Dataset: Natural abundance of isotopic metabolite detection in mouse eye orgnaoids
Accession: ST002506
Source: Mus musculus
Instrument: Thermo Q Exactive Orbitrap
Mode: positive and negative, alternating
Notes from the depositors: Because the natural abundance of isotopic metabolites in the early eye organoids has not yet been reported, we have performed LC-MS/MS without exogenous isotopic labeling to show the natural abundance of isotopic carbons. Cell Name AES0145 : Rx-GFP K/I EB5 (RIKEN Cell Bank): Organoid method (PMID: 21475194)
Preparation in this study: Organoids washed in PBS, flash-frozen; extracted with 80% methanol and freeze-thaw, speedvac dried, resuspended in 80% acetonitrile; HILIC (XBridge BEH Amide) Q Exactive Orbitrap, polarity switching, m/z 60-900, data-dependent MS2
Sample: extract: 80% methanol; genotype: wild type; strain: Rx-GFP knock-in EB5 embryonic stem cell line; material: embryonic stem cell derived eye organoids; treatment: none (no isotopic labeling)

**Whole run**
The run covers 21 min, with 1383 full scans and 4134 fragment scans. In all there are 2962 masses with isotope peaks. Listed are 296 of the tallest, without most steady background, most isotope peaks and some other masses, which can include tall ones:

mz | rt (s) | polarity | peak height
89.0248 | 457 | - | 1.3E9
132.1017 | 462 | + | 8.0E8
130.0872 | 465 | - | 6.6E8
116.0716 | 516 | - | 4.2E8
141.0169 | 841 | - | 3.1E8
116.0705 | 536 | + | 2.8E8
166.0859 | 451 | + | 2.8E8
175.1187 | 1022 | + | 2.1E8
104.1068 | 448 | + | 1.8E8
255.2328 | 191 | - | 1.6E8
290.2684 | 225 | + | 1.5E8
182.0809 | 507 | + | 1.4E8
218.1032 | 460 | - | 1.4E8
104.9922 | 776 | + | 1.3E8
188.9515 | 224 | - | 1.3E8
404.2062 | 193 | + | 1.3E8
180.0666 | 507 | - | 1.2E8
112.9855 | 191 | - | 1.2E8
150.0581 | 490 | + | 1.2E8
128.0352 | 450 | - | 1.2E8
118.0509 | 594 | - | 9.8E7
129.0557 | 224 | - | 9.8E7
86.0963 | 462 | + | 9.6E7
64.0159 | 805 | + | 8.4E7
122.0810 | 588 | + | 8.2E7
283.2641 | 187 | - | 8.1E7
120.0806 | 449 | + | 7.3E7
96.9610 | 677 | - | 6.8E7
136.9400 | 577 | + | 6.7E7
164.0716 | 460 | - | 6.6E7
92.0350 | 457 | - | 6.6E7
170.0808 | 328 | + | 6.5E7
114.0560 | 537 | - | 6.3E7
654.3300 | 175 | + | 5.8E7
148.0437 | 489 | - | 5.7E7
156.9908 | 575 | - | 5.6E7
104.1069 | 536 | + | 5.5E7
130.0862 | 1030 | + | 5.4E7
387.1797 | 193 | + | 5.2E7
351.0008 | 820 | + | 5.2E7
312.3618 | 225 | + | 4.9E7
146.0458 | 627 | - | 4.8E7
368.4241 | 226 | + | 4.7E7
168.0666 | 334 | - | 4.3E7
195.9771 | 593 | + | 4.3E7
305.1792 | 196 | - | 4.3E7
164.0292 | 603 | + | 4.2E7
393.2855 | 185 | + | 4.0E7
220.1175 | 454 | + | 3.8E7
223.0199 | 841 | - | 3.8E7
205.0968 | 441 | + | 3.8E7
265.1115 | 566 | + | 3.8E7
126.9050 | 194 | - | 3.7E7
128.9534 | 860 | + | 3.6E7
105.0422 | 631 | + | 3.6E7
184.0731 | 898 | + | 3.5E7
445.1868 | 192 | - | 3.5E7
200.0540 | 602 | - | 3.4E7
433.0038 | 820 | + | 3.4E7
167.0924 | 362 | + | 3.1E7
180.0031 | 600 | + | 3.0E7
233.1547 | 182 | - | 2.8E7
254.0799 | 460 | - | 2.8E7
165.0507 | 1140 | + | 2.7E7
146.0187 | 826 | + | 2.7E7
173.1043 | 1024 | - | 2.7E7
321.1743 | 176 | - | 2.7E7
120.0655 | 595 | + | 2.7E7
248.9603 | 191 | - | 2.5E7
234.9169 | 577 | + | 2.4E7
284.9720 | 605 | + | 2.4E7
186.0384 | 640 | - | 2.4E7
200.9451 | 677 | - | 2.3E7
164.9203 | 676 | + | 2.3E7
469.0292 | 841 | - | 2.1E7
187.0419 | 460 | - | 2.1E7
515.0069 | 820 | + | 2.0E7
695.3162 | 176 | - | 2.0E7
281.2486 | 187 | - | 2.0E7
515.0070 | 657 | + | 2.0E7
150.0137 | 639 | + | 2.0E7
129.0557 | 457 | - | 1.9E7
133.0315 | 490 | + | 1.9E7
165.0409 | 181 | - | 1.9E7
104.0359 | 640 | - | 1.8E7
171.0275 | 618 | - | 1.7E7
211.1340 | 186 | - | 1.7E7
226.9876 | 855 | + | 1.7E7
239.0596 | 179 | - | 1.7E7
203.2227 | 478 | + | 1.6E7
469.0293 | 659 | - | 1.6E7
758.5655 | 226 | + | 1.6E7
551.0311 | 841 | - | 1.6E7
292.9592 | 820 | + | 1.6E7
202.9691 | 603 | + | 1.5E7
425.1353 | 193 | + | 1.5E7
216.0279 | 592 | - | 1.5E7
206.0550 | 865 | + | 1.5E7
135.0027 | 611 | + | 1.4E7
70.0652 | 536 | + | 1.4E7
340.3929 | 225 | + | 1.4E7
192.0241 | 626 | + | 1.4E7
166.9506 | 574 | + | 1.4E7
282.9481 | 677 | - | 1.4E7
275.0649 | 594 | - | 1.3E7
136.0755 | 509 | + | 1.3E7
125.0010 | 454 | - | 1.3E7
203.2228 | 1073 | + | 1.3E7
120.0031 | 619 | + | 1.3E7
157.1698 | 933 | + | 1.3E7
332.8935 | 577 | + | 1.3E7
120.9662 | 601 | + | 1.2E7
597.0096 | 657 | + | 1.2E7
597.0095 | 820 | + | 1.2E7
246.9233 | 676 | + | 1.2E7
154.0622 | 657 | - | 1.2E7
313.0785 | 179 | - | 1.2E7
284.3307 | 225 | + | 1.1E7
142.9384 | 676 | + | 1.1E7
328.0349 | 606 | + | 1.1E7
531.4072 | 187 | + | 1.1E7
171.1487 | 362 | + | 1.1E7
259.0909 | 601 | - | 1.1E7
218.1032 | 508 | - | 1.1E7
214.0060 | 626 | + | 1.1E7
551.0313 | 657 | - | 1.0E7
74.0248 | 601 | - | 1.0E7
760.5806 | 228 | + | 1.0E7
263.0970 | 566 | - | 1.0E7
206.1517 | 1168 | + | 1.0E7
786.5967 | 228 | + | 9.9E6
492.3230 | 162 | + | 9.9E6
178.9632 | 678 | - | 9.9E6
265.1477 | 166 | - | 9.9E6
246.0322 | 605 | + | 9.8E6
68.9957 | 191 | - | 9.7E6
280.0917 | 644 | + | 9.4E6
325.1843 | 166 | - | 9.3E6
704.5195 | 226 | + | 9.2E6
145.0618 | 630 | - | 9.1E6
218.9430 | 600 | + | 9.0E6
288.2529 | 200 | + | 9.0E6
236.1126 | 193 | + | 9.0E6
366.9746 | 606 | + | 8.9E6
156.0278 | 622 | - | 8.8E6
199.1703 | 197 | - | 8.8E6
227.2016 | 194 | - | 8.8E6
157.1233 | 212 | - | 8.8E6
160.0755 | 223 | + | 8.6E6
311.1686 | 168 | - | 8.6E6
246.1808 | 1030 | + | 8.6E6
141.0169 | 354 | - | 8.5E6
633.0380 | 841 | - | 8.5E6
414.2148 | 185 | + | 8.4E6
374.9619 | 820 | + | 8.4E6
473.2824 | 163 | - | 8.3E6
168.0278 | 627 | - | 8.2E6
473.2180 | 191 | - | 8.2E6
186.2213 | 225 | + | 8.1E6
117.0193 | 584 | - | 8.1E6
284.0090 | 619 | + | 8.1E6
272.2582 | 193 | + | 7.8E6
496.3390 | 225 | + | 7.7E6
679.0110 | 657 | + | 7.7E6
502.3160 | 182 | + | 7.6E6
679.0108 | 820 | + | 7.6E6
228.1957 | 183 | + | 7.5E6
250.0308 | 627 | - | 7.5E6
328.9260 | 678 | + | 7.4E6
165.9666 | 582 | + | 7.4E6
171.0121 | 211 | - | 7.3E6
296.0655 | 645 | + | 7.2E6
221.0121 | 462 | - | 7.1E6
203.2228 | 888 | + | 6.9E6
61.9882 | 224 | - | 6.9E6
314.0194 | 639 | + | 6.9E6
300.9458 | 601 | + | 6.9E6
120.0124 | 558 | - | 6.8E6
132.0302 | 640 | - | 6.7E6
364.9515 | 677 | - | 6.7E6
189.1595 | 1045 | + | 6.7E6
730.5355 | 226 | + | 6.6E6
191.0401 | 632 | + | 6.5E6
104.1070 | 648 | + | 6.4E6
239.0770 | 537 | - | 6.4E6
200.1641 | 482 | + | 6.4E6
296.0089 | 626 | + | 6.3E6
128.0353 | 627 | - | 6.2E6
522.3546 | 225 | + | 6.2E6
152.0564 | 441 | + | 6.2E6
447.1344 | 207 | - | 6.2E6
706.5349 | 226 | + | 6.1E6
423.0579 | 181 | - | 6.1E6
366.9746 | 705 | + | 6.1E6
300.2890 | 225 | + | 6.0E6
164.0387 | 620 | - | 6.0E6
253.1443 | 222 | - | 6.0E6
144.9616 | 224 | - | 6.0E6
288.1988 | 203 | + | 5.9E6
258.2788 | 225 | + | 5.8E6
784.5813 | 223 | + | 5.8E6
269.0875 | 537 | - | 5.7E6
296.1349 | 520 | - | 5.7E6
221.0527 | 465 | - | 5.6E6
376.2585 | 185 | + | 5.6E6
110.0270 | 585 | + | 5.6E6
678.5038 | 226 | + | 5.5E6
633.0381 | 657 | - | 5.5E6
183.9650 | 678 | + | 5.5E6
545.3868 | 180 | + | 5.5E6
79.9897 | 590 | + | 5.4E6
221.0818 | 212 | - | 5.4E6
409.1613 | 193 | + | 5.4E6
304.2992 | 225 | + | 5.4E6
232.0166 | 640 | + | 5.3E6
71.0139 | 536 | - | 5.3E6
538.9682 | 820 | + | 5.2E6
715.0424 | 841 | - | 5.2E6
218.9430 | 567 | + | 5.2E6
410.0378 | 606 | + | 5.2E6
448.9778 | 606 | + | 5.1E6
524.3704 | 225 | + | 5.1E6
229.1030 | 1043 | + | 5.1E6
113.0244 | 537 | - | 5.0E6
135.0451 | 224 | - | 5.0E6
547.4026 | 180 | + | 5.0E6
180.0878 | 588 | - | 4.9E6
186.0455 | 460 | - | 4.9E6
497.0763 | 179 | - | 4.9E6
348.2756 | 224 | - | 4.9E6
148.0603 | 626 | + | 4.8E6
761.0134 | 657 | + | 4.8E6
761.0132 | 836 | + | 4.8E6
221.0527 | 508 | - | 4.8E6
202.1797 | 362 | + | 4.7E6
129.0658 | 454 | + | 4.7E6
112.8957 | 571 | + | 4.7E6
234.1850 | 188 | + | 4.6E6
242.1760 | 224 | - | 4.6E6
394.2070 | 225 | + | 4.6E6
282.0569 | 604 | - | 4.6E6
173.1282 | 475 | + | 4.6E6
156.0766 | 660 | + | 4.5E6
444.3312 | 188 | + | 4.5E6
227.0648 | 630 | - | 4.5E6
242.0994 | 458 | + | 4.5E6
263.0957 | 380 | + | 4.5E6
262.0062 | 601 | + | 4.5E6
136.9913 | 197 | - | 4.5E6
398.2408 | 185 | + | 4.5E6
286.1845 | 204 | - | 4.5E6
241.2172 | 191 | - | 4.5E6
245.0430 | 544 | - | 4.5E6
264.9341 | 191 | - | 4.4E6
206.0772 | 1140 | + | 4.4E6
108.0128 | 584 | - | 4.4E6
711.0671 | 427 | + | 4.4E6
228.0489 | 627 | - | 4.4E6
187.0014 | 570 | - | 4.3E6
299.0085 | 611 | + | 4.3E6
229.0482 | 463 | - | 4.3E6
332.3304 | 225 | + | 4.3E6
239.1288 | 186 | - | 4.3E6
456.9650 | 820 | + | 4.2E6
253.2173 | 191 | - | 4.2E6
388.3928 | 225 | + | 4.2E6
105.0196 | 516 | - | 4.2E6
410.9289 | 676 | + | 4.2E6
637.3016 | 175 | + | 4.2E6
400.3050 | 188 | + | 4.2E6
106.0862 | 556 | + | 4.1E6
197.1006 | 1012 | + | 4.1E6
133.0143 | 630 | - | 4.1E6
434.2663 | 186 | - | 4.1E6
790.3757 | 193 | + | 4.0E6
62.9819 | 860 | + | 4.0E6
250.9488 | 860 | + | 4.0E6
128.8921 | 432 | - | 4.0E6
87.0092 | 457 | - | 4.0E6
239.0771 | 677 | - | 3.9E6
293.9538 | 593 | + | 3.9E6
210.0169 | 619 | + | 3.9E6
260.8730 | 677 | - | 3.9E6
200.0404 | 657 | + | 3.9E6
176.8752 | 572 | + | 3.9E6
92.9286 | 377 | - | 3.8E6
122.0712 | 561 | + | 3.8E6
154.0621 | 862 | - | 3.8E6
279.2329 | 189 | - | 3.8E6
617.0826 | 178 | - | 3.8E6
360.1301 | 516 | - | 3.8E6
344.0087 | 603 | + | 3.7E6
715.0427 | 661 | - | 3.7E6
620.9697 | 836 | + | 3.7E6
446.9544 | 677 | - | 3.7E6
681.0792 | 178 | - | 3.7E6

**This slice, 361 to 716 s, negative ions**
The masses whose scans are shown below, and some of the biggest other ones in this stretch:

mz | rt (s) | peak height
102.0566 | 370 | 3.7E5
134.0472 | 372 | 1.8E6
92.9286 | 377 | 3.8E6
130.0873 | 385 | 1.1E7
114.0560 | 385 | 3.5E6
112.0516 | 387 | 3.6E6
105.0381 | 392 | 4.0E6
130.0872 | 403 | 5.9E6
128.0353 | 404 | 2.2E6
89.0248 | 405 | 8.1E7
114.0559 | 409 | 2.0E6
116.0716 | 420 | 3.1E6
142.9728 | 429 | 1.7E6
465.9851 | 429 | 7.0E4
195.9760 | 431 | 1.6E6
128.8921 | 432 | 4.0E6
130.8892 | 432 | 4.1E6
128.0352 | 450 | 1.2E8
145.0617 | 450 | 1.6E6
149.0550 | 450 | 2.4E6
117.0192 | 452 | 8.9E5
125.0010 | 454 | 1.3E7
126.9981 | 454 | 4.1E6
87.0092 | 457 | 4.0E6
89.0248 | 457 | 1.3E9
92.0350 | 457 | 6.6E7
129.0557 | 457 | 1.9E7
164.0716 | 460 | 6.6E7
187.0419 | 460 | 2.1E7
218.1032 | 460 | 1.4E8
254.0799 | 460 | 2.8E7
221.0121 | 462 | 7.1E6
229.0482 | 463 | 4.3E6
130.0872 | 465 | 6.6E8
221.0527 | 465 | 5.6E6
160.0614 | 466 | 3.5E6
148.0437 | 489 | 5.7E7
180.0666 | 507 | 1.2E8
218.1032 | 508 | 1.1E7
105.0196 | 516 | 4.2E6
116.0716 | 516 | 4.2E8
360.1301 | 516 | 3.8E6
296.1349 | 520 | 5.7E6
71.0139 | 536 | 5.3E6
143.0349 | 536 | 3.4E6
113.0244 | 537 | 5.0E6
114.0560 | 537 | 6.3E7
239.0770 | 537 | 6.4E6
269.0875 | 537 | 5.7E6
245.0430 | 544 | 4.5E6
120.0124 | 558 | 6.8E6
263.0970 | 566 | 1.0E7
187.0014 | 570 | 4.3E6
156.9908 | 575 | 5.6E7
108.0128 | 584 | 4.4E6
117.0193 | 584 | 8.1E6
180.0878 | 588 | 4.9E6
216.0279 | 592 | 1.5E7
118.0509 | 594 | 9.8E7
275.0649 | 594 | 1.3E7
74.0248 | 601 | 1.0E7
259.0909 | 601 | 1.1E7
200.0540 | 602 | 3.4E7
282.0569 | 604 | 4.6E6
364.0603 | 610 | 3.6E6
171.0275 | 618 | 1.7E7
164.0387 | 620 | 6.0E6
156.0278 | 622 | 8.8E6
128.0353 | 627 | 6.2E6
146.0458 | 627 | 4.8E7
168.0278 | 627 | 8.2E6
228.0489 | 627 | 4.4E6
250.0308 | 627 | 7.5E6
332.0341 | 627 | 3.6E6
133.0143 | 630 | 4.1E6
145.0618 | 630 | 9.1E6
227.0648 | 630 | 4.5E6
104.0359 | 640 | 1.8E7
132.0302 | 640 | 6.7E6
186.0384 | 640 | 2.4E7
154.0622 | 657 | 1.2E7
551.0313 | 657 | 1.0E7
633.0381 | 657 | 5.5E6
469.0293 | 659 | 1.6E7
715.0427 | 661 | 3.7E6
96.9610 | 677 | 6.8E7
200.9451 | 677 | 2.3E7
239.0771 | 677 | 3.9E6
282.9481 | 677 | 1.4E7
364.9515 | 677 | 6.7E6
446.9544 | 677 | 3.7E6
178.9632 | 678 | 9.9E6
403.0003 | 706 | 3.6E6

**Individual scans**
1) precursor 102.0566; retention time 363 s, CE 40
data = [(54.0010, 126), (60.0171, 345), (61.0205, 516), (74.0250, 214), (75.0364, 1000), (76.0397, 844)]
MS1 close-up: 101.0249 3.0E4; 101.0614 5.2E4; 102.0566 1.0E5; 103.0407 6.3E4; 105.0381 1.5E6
Neutral losses: C2H4 to 74.0250. Low-mass fragments fit 76.0397 C2H6NO2-, 74.0250 C2H4NO2-. Commonly read as 74.0250 (glycinate), though other structures fit.

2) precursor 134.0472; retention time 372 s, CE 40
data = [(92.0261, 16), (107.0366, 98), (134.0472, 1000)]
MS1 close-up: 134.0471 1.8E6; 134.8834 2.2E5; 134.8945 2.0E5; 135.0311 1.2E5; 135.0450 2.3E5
The ion is C5H4N5-.
Peak formulas, by exact mass:
92.0261 C4H2N3- (CH2N2 lost)
107.0366 C4H3N4- (HCN lost)
134.0472 C5H4N5- precursor

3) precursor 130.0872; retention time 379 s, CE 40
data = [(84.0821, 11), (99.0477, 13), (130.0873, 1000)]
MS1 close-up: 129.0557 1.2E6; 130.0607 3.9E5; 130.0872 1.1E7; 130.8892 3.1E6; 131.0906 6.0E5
The ion is C6H12NO2-.

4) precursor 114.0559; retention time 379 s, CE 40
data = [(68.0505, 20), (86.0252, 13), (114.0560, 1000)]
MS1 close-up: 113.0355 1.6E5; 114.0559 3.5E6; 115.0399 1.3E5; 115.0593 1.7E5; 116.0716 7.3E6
The ion is C5H8NO2-.
Peak formulas, by exact mass:
68.0505 C4H6N- (CH2O2 lost)
86.0252 C3H4NO2- (C2H4 lost)
114.0560 C5H8NO2- precursor

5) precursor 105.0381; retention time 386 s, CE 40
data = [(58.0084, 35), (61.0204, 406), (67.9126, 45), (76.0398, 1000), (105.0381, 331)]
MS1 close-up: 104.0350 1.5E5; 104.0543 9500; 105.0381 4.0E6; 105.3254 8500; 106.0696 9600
Best ion formula, uncertain: C4H9OS-. Much of the strong signal is not assigned to this ion.

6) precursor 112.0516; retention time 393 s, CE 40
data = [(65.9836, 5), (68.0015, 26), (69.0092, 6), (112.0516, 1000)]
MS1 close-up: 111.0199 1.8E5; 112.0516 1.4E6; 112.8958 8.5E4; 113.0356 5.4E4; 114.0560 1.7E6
C4H6N3O-; most likely C4H7N3O as [M-H]-. No structure assigned.
Peak formulas, by exact mass:
68.0015 C2N2O-•
69.0092 C2HN2O- (C2H5N lost)
112.0516 C4H6N3O- precursor

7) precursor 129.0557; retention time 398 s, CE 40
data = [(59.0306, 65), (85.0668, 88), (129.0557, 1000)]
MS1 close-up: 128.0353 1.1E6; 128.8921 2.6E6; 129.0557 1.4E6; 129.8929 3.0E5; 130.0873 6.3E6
Best ion formula, uncertain: C6H9O3-. A better scan would help confirm this. The spectrum may be mixed.

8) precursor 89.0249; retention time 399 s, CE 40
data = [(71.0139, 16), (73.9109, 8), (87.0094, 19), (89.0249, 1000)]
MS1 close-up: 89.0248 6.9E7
C3H5O3-; most likely C3H6O3 as [M-H]-. No structure assigned.

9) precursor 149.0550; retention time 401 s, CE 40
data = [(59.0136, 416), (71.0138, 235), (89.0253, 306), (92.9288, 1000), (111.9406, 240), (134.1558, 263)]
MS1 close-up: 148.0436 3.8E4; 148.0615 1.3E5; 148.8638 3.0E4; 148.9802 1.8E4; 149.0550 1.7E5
Low-mass fragments fit 71.0138 C3H3O2-, 59.0136 C2H3O2-.

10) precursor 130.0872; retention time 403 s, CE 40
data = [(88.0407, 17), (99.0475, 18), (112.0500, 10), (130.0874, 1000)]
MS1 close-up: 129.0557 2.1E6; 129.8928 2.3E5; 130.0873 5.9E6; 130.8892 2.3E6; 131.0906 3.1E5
The ion is C6H12NO2-.

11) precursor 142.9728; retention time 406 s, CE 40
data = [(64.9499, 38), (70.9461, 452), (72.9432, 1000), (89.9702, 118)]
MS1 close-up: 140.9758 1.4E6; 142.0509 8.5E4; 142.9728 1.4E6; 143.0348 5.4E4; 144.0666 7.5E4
Reads as inorganic or metal-containing ion.

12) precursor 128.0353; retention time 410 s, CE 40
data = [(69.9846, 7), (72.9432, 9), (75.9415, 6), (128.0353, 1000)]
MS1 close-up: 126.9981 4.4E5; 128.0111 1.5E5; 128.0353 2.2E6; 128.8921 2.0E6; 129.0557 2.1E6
The ion is C5H6NO3-.

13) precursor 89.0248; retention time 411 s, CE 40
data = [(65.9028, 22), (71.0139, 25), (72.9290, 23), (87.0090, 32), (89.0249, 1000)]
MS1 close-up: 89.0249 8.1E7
Best ion formula, uncertain: C3H5O3-.

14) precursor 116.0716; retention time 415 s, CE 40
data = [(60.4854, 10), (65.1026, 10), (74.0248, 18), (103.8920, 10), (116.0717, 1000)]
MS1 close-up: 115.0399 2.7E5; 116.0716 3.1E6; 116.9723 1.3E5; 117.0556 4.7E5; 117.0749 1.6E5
The ion is C5H10NO2-. A better scan would help confirm this.

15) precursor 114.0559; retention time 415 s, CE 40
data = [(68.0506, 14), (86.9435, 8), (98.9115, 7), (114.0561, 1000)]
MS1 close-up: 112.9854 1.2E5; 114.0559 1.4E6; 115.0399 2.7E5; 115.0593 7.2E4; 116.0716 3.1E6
The ion is C5H8NO2-.

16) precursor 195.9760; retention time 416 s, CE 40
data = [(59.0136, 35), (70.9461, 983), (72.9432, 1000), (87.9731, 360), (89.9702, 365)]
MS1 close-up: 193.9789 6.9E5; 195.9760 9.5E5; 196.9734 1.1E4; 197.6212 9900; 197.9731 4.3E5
Reads as inorganic or metal-containing ion.

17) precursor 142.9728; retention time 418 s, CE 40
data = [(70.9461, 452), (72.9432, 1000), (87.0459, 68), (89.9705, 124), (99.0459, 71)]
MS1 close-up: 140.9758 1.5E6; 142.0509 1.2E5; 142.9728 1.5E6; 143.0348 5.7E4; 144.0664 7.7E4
Reads as inorganic or metal-containing ion.

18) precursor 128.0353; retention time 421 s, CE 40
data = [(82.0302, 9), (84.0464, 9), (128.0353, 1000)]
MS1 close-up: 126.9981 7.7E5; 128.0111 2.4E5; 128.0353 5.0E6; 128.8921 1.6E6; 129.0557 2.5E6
Best ion formula, uncertain: C5H6NO3-. A better scan would help confirm this.
Peak formulas, by exact mass:
82.0302 C4H4NO- (CH2O2 lost)
84.0464 C4H6NO- (CO2 lost)
128.0353 C5H6NO3- precursor

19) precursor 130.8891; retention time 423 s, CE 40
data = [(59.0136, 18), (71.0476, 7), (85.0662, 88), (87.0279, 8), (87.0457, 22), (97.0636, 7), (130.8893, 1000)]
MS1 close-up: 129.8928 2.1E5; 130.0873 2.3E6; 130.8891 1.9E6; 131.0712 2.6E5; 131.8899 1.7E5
Unknown.

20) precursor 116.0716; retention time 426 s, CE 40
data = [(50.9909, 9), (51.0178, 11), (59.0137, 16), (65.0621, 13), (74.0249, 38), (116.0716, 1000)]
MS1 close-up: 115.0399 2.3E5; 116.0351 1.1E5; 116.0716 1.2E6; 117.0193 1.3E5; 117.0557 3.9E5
The ion is C5H10NO2-.
Peak formulas, by exact mass:
59.0137 C2H3O2- (C3H7N lost)
74.0249 C2H4NO2- (C3H6 lost)
116.0716 C5H10NO2- precursor

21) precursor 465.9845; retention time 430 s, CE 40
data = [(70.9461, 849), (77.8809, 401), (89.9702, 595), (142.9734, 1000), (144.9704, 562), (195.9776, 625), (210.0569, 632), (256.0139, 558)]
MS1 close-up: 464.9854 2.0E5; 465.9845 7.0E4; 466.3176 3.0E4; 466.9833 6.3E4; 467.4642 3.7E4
Reads as inorganic or metal-containing ion.

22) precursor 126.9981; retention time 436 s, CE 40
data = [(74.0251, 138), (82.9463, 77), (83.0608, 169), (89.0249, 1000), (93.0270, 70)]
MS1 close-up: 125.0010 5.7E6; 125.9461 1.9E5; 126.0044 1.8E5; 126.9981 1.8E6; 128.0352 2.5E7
No annotation.

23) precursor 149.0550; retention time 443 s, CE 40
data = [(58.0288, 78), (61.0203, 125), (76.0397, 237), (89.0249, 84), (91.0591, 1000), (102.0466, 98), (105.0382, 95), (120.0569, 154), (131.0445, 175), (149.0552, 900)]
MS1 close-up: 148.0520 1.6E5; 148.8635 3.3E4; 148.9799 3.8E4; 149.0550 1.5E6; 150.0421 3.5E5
Neutral losses: H2O to 131.0445.

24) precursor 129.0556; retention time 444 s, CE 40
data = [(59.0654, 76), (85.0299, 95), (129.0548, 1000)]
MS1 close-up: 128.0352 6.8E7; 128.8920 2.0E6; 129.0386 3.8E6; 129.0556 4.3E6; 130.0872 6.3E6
C6H9O3-; most likely C6H10O3 as [M-H]-. No structure assigned. A better scan would help confirm this. The spectrum may be mixed.
Ranked candidates for C6H10O3 [M-H]-:
0.29 2-Oxohexanoic acid, CCCCC(=O)C(=O)O
0.05 4-hydroxy-2-methylidenepentanoic acid, C=C(CC(C)O)C(=O)O
0.04 4-methyl-2-oxopentanoic acid, CC(C)CC(=O)C(=O)O
0.62 none of these
Peak formulas, by exact mass:
85.0299 C4H5O2- (C2H4O lost)
129.0548 C6H9O3- precursor

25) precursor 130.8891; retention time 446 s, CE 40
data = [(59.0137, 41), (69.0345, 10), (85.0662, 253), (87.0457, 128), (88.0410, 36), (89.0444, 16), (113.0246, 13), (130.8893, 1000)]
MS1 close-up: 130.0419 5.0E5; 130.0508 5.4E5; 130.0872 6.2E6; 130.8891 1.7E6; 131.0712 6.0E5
Not annotated.

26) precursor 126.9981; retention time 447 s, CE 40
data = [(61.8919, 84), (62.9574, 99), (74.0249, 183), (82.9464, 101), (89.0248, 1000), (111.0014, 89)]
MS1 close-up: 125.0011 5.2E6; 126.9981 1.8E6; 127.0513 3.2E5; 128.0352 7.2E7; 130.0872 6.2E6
Best ion formula, uncertain: C3H6ClO3-. The selected precursor is its M+2 isotope peak.

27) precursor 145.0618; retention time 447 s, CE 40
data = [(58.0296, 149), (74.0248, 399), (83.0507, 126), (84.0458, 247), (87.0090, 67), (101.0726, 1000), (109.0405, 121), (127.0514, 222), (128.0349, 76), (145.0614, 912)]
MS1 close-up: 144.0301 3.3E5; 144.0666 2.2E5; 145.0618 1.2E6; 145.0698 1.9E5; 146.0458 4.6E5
Likely Ala-gly, CC(N)C(=O)NCC(=O)O or a close isomer (C5H10N2O3, [M-H]-).
Peak formulas, by exact mass:
58.0296 C2H4NO- (C3H5NO2 lost)
74.0248 C2H4NO2- (C3H5NO lost)
84.0458 C4H6NO- (CH3NO2 lost)
87.0090 C3H3O3- (C2H6N2 lost)
101.0726 C4H9N2O- (CO2 lost)
109.0405 C5H5N2O- (2 H2O lost)
127.0514 C5H7N2O2- (H2O lost)
128.0349 C5H6NO3- (NH3 lost)
145.0614 C5H9N2O3- precursor

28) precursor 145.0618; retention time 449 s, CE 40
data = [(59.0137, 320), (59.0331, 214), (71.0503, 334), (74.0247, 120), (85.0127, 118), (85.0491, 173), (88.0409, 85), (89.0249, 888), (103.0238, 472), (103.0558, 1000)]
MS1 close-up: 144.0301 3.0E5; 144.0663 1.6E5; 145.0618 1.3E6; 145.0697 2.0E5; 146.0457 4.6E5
C5H9N2O3-; most likely C5H10N2O3 as [M-H]-. No structure assigned. Much of the strong signal is not assigned to this ion.

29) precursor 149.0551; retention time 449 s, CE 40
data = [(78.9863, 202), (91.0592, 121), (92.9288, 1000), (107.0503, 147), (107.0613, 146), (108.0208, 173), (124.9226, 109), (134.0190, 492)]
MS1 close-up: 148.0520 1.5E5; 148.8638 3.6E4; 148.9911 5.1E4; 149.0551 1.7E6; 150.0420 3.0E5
Not annotated.

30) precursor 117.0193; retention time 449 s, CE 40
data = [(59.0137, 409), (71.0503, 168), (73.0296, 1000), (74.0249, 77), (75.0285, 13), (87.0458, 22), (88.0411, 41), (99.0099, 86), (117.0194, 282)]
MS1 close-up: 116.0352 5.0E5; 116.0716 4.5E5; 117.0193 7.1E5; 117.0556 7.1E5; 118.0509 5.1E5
The ion is C4H5O4-.
Peak formulas, by exact mass:
59.0137 C2H3O2- (C2H2O2 lost)
73.0296 C3H5O2- (CO2 lost)
117.0194 C4H5O4- precursor

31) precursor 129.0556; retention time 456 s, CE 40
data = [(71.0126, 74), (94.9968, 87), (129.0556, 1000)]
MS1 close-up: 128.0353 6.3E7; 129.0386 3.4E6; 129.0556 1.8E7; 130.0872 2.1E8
The ion is C6H9O3-. A better scan would help confirm this.

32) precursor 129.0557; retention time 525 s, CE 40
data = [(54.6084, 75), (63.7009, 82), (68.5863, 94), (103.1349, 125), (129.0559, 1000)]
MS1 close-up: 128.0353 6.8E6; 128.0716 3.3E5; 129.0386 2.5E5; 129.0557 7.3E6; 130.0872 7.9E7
Best ion formula, uncertain: C6H9O3-. A better scan would help confirm this.

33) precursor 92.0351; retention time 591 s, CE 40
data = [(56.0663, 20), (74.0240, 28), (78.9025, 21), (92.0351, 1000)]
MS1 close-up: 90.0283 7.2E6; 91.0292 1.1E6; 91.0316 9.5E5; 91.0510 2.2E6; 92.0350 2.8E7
Best ion formula, uncertain: C2H6NO3-.

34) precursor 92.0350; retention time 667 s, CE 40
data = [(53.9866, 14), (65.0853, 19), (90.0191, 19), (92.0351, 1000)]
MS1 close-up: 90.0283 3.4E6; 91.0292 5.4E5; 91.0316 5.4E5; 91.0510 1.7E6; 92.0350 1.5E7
Best ion formula, uncertain: C2H6NO3-. A better scan would help confirm this.

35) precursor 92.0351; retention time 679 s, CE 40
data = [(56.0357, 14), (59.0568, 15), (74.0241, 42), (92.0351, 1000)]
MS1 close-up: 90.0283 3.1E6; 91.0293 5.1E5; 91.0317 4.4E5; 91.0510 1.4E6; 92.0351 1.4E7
Best ion formula, uncertain: C2H6NO3-.
Ranked candidates for C2H7NO3 [M-H]-:
0.14 1-(dihydroxyamino)ethanol, CC(O)N(O)O
0.86 none of these
Peak formulas, by exact mass:
74.0241 C2H4NO2- (H2O lost)
92.0351 C2H6NO3- precursor

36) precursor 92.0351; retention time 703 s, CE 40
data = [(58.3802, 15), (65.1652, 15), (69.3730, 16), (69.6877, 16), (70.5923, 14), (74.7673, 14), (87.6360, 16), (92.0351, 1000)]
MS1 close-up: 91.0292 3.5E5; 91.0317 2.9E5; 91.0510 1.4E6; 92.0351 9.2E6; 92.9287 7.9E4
Best ion formula, uncertain: C2H6NO3-. This ion alone may not settle the call.

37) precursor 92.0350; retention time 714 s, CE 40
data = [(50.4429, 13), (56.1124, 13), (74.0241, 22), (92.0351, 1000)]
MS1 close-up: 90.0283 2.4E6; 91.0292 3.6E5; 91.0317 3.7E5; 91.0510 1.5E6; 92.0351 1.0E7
Best ion formula, uncertain: C2H6NO3-. This ion alone may not settle the call.

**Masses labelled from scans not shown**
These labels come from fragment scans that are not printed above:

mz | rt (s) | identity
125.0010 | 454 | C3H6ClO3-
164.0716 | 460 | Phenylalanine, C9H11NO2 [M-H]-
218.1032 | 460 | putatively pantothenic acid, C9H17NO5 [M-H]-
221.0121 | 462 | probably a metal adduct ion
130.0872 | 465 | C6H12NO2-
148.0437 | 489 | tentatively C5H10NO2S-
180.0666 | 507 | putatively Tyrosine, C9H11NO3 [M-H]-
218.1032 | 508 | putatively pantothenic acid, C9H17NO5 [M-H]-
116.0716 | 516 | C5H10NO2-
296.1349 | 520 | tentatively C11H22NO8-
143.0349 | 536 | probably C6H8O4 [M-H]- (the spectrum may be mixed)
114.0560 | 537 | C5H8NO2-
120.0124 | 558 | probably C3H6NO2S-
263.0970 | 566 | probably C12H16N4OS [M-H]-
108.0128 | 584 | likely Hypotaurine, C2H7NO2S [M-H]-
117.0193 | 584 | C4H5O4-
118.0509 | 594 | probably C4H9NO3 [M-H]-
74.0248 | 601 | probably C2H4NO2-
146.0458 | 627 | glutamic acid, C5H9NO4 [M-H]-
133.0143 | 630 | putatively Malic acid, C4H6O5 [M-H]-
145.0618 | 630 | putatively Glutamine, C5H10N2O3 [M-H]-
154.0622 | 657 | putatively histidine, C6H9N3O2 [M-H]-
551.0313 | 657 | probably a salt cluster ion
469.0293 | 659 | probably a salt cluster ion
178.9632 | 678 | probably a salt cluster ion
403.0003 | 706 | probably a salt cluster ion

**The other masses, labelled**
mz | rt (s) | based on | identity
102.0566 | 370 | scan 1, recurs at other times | unlabelled (perhaps background, or a peak's tail)
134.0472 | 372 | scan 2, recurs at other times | C5H4N5- (perhaps background, or a peak's tail)
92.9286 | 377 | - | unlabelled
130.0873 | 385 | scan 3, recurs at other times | probably C6H12NO2- (perhaps background, or a peak's tail)
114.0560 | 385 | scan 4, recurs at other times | C5H8NO2- (perhaps background, or a peak's tail)
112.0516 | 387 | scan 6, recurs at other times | probably C4H7N3O [M-H]- (perhaps background, or a peak's tail)
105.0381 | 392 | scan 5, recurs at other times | tentatively C4H9OS- (the spectrum may be mixed) (perhaps background, or a peak's tail)
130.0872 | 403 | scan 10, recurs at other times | probably C6H12NO2- (perhaps background, or a peak's tail)
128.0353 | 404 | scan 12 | probably C5H6NO3-
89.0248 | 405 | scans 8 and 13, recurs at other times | probably C3H6O3 [M-H]- (perhaps background, or a peak's tail)
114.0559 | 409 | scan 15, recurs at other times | probably C5H8NO2- (perhaps background, or a peak's tail)
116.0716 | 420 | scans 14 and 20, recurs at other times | probably C5H10NO2- (perhaps background, or a peak's tail)
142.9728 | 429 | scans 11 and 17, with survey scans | probably an isotope peak of 140.9758
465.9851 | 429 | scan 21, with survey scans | probably an isotope peak of 463.9876
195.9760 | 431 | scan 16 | probably an inorganic or metal-containing ion
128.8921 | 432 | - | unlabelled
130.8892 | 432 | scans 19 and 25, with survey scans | probably an isotope peak of 128.8921
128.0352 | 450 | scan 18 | tentatively C5H6NO3-
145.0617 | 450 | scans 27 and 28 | likely Ala-gly or an isomer, C5H10N2O3 [M-H]-
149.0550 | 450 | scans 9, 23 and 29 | unlabelled
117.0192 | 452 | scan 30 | C4H5O4-
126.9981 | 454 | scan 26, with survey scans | probably an isotope peak of 125.0010
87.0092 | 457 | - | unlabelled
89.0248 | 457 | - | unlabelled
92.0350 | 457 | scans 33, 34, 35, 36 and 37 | tentatively C2H6NO3-
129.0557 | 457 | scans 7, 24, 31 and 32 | probably C6H10O3 [M-H]- (the spectrum may be mixed)
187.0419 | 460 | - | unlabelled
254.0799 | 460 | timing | probably [M+Cl]- of the molecule that gives 218.1032 (putatively pantothenic acid)
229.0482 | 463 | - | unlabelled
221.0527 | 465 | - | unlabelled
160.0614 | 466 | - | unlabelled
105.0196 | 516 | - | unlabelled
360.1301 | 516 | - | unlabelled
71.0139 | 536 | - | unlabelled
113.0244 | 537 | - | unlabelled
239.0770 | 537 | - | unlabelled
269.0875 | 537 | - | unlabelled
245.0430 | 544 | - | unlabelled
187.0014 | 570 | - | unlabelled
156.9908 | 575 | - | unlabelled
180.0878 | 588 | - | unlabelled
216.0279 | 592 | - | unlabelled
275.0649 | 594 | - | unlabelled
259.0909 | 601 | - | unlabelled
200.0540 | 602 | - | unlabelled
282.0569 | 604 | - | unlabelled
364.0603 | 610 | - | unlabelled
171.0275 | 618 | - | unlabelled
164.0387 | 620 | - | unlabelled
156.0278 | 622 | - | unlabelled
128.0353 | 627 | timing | probably [M-H-H2O]- of the molecule that gives 146.0458 (glutamic acid)
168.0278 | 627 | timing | probably [M+Na-2H]- of the molecule that gives 146.0458 (glutamic acid)
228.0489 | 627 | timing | probably [M-H+CH3COONa]- of the molecule that gives 146.0458 (glutamic acid)
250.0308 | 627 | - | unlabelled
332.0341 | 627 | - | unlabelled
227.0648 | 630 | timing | probably [M-H+CH3COONa]- of the molecule that gives 145.0618 (putatively Glutamine)
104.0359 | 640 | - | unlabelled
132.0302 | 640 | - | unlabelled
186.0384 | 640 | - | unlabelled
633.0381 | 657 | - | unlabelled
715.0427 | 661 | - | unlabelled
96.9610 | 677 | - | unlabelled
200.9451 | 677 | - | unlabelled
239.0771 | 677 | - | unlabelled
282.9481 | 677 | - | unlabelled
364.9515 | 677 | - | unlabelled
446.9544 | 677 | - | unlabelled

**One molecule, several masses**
- At 460 s, 2 masses probably come from one molecule, putatively pantothenic acid (C9H17NO5): 218.1032 [M-H]- and 254.0799 [M+Cl]-.
- At 627 s, 4 masses probably come from one molecule, glutamic acid (C5H9NO4): 146.0458 [M-H]-, 168.0278 [M+Na-2H]-, 228.0489 [M-H+CH3COONa]- and 128.0353 [M-H-H2O]-.
- At 630 s, 2 masses probably come from one molecule, putatively Glutamine (C5H10N2O3): 145.0618 [M-H]- and 227.0648 [M-H+CH3COONa]-.